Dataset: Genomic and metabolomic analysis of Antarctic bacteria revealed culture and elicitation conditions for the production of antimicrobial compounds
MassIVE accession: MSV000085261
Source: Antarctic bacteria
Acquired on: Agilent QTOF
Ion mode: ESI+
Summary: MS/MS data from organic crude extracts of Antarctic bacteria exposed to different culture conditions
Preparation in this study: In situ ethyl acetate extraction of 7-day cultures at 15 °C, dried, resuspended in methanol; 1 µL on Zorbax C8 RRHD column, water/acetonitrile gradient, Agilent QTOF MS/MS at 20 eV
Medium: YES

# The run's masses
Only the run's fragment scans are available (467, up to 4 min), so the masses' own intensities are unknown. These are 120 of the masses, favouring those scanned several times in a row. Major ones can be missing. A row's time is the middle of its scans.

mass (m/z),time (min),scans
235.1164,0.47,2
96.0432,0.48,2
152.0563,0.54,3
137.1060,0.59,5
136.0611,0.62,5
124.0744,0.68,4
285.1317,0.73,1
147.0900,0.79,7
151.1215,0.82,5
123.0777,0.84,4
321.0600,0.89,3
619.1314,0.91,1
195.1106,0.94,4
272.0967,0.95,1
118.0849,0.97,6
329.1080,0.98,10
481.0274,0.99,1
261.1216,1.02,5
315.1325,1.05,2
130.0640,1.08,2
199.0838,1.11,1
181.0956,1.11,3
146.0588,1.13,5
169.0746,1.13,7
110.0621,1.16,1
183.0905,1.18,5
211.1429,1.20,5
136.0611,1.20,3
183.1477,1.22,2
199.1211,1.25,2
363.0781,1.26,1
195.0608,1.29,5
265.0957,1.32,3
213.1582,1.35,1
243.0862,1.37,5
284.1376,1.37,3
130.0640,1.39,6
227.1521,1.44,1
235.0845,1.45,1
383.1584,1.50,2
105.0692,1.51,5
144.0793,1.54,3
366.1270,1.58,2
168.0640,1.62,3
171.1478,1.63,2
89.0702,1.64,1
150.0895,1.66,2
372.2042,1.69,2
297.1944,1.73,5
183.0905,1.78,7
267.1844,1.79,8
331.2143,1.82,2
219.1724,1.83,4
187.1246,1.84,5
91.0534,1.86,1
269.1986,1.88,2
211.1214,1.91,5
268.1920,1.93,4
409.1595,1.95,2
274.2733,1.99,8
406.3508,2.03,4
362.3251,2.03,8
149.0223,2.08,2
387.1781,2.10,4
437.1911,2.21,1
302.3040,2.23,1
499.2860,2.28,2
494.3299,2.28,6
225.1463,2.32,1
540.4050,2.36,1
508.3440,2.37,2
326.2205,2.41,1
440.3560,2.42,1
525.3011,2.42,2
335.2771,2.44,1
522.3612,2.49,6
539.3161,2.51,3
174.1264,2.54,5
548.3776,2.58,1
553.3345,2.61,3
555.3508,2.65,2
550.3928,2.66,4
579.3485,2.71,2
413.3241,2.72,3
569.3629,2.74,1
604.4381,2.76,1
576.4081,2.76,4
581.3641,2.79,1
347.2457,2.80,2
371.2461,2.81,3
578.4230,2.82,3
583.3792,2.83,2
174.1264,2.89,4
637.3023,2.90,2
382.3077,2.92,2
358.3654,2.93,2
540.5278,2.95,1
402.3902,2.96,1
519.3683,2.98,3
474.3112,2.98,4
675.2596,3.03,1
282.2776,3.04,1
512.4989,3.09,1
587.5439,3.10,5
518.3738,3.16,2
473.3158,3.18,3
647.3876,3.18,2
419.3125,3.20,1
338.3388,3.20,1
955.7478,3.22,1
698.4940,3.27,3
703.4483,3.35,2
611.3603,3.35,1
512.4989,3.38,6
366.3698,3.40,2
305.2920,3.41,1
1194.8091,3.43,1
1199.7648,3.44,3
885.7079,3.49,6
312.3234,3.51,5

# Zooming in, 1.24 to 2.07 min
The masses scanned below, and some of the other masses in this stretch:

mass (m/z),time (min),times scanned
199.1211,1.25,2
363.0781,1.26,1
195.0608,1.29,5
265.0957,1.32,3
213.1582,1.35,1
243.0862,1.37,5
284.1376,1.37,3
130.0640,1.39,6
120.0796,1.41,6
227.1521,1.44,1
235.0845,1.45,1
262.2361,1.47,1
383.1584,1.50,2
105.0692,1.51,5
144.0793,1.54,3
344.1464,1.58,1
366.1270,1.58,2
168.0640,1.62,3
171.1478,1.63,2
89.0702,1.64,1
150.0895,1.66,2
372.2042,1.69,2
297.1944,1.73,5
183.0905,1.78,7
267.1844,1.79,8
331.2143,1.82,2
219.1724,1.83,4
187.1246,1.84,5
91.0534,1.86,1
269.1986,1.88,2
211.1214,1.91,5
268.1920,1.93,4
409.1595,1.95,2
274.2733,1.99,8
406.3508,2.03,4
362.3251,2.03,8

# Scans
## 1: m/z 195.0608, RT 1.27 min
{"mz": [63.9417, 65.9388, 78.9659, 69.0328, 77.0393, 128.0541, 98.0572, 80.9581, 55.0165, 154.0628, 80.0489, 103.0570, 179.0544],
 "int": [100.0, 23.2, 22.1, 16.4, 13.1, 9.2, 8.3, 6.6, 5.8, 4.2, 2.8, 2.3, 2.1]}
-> Tentative composition C8H12NaO4+. This ion alone may not settle the call. Much of the strong signal is not assigned to this ion.

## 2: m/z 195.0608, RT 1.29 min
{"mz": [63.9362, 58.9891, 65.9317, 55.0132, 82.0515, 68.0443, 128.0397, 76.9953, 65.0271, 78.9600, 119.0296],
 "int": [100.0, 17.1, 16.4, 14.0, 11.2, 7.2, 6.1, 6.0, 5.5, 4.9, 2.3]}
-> Tentative composition C8H12NaO4+. This ion alone may not settle the call. Much of the strong signal is not assigned to this ion.

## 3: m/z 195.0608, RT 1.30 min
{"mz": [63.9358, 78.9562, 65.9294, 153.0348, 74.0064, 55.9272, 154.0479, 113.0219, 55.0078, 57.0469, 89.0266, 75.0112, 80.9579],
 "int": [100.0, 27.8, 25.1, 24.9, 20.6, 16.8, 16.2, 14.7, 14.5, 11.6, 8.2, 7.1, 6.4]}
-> Tentative composition C8H12NaO4+. This ion alone may not settle the call. Much of the strong signal is not assigned to this ion.

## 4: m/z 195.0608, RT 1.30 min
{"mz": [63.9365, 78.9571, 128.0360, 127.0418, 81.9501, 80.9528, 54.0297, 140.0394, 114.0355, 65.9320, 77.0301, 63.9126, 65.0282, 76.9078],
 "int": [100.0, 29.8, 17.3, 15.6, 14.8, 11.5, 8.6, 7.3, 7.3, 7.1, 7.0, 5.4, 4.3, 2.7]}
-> Tentative composition C8H12NaO4+. This ion alone may not settle the call. Much of the strong signal is not assigned to this ion.

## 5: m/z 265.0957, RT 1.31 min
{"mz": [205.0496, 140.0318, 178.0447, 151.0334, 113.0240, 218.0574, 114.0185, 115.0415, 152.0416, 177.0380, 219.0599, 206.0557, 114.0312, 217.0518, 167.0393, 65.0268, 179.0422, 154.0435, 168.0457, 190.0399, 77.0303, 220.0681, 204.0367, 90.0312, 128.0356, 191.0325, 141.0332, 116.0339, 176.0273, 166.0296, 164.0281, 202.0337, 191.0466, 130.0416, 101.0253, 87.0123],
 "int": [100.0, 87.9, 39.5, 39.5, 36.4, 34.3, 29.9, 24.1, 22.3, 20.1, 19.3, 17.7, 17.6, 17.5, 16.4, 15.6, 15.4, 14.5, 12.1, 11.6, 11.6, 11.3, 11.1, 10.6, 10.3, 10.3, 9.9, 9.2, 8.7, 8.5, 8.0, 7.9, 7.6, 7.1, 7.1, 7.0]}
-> Ion formula C16H13N2O2+; adduct and structure open. A better scan would help confirm this. Much of the strong signal is not assigned to this ion.

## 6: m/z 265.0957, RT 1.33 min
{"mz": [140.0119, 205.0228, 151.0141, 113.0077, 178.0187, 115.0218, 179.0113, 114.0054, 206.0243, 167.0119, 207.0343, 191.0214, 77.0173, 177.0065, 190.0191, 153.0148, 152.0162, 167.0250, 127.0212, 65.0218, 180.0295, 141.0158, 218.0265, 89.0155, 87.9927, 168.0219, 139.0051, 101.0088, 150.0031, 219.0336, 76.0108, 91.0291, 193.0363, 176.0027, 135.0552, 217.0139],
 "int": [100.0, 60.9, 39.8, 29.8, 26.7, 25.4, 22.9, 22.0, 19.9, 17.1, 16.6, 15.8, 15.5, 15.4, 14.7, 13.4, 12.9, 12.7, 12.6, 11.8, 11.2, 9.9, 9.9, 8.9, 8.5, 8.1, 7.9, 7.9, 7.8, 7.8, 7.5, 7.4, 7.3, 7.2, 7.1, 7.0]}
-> Tentative composition C16H13N2O2+. A better scan would help confirm this. Much of the strong signal is not assigned to this ion.

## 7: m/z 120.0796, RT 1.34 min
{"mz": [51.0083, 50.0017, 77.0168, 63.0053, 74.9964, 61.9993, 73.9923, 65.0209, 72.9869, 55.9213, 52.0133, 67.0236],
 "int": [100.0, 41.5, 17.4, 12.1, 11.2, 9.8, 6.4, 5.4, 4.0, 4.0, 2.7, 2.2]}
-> Ion formula C8H10N+; adduct and structure open. A better scan would help confirm this. Much of the strong signal is not assigned to this ion.

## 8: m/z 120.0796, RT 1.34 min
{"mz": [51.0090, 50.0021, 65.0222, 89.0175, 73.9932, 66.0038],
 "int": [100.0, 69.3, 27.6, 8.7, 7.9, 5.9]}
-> Ion formula C8H10N+; adduct and structure open.
Assigned peaks:
  50.0021 C3N+

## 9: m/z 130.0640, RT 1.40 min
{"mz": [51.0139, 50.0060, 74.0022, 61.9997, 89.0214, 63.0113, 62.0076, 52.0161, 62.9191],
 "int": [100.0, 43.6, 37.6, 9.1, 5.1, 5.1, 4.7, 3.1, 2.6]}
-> Tentative composition C9H8N+. Much of the strong signal is not assigned to this ion.

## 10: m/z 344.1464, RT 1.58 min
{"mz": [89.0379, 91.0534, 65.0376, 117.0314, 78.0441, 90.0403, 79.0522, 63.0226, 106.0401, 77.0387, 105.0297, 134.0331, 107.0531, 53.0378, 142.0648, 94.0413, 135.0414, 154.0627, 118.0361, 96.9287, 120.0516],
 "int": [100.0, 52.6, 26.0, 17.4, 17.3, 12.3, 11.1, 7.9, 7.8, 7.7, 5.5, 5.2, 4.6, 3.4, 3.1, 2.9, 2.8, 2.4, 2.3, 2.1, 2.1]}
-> Ion formula C19H22NO5+; adduct and structure open. Likely class: Cinnamic acids and derivatives.
Assigned peaks:
  91.0534 C7H7+
  89.0379 C7H5+
  77.0387 C6H5+
  65.0376 C5H5+
  63.0226 C5H3+

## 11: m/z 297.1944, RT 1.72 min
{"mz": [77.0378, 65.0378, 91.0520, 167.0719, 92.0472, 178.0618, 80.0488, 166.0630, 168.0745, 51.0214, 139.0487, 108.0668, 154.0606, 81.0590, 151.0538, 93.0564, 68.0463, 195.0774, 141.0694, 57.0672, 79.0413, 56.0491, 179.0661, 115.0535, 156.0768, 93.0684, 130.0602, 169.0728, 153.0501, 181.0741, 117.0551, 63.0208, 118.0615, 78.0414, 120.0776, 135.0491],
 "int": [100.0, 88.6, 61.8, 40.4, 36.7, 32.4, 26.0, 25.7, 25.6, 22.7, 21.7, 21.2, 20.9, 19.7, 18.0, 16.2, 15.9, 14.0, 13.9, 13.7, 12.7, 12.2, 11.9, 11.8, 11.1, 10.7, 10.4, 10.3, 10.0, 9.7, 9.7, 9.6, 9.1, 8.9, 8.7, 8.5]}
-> Likely formula C19H24N2O ([M+H]+, ion C19H25N2O+).
Assigned peaks:
  181.0741 C12H9N2+
  166.0630 C12H8N+
  151.0538 C12H7+
  141.0694 C11H9+
  115.0535 C9H7+
  93.0684 C7H9+
  80.0488 C5H6N+
  77.0378 C6H5+
  65.0378 C5H5+
  56.0491 C3H6N+
  51.0214 C4H3+

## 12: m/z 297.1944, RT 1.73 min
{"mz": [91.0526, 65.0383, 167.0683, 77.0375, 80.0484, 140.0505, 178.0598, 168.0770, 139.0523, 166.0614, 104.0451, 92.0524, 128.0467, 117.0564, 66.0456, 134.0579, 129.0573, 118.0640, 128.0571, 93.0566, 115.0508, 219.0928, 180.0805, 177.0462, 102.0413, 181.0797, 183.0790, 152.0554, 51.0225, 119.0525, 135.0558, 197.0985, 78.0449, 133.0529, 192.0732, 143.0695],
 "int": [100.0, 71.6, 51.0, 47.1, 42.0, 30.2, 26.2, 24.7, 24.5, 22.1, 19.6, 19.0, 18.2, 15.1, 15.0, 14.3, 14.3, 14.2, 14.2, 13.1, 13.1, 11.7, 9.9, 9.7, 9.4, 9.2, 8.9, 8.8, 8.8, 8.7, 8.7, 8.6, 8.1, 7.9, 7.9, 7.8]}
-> Likely formula C19H24N2O ([M+H]+, ion C19H25N2O+).
Assigned peaks:
  183.0790 C13H11O+
  180.0805 C13H10N+
  140.0505 C10H6N+
  139.0523 C11H7+
  135.0558 C7H7N2O+
  118.0640 C8H8N+
  91.0526 C7H7+
  80.0484 C5H6N+
  77.0375 C6H5+
  65.0383 C5H5+
  51.0225 C4H3+

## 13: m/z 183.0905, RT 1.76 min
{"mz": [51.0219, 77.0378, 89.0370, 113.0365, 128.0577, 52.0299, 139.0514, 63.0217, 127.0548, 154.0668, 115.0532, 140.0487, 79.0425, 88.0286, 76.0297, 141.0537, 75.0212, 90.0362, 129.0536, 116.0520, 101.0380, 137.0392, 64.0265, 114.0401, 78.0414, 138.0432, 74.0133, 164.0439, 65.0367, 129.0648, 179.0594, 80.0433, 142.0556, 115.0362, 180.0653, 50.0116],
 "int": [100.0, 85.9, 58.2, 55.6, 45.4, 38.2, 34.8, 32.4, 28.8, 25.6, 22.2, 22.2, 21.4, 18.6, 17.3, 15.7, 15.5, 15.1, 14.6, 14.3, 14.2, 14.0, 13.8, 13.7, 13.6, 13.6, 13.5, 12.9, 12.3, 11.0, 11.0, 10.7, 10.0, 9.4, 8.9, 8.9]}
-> Likely formula C12H10N2 ([M+H]+, ion C12H11N2+).
Assigned peaks:
  140.0487 C10H6N+
  127.0548 C10H7+
  115.0532 C9H7+
  101.0380 C8H5+
  89.0370 C7H5+
  77.0378 C6H5+
  63.0217 C5H3+
  51.0219 C4H3+

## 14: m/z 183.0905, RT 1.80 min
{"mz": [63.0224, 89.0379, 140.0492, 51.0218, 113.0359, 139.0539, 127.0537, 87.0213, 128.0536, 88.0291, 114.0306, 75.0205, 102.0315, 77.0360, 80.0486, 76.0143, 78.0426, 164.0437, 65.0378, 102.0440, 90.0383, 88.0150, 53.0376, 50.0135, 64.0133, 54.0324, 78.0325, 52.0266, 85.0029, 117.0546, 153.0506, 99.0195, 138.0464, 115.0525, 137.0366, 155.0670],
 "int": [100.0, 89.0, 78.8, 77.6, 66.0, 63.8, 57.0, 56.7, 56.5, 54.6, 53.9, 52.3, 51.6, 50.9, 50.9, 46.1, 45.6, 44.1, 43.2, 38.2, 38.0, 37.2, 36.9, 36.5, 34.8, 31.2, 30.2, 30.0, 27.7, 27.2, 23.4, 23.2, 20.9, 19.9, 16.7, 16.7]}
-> Likely formula C12H10N2 ([M+H]+, ion C12H11N2+).
Assigned peaks:
  140.0492 C10H6N+
  139.0539 C11H7+
  127.0537 C10H7+
  115.0525 C9H7+
  89.0379 C7H5+
  80.0486 C5H6N+
  78.0325 C5H4N+
  65.0378 C5H5+
  63.0224 C5H3+
  54.0324 C3H4N+
  53.0376 C4H5+
  51.0218 C4H3+
Possible structures for C12H10N2 [M+H]+ (probability):
  5,10-dihydrophenazine, c1ccc2c(c1)Nc1ccccc1N2: 7%
  9H-carbazol-3-amine, Nc1ccc2[nH]c3ccccc3c2c1: 5%
  other: 88%

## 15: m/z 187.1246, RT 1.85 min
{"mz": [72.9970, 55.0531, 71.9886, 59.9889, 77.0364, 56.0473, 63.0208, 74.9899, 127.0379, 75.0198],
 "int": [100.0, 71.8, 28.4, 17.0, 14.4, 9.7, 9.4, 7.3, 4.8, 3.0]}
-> Likely formula C9H18N2S ([M+H]+, ion C9H19N2S+).
Assigned peaks:
  71.9886 C2H2NS+
  59.9889 CH2NS+
  55.0531 C4H7+

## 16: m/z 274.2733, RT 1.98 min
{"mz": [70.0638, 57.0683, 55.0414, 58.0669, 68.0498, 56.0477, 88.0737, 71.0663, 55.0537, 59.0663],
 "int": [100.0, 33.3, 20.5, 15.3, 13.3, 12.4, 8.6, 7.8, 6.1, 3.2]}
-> Level 3: C16H35NO2 | [M+H]+ | Lauryldiethanolamine or isomer | C(CCCCCCCC)CCCN(CCO)CCO Chain, branch and double-bond positions are not determined.
Assigned peaks:
  70.0638 C4H8N+
  68.0498 C4H6N+
  57.0683 C4H9+
  56.0477 C3H6N+
  55.0537 C4H7+

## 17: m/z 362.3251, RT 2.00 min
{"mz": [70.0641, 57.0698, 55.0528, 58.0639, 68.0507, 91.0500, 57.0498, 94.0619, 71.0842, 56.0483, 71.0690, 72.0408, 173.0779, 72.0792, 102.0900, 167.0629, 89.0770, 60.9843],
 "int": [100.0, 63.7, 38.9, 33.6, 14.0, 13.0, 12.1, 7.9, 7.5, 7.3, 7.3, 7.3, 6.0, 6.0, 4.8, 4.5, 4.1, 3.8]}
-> Likely formula C20H43NO4 ([M+H]+, ion C20H44NO4+).
Assigned peaks:
  102.0900 C5H12NO+
  72.0792 C4H10N+
  71.0842 C5H11+
  70.0641 C4H8N+
  68.0507 C4H6N+
  58.0639 C3H8N+
  57.0698 C4H9+
  56.0483 C3H6N+
  55.0528 C4H7+
Possible structures for C20H43NO4 [M+H]+ (probability):
  CCCCCCCCCCCCN(CCOCCO)CCOCCO: 22%
  CCCCCCCCCCCCOCCOCCN(CCO)CCO (in silico): 5%
  other: 73%

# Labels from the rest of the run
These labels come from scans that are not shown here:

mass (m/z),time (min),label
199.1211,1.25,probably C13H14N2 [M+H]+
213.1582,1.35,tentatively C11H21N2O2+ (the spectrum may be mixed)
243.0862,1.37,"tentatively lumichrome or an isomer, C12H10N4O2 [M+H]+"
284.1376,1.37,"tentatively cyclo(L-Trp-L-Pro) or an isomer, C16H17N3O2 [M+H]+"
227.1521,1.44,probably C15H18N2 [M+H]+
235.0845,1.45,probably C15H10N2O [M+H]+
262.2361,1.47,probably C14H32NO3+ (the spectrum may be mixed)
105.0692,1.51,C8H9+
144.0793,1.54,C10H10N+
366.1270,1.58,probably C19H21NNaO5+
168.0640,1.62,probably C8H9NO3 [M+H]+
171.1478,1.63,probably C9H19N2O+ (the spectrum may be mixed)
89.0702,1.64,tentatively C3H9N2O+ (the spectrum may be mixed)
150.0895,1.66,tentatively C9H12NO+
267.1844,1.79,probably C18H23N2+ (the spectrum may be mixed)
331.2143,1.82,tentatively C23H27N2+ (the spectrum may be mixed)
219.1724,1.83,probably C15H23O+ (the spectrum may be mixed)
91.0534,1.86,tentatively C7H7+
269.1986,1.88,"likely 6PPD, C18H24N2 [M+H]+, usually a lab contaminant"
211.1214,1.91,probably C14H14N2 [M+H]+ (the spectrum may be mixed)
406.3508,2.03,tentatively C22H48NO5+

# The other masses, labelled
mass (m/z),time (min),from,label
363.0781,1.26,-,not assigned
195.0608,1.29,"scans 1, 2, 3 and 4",tentatively C8H12NaO4+ (the spectrum may be mixed)
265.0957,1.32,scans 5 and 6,probably C16H13N2O2+ (the spectrum may be mixed)
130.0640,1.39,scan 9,tentatively C9H8N+ (the spectrum may be mixed)
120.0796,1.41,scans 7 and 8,probably C8H10N+ (the spectrum may be mixed)
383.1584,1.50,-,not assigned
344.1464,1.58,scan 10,C19H22NO5+
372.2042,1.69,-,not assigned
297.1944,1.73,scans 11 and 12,probably C19H24N2O [M+H]+
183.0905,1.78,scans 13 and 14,probably C12H10N2 [M+H]+
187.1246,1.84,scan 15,probably C9H18N2S [M+H]+
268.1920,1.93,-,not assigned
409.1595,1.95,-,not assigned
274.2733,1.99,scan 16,"tentatively Lauryldiethanolamine or an isomer, C16H35NO2 [M+H]+, usually a lab contaminant"
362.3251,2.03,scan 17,probably C20H43NO4 [M+H]+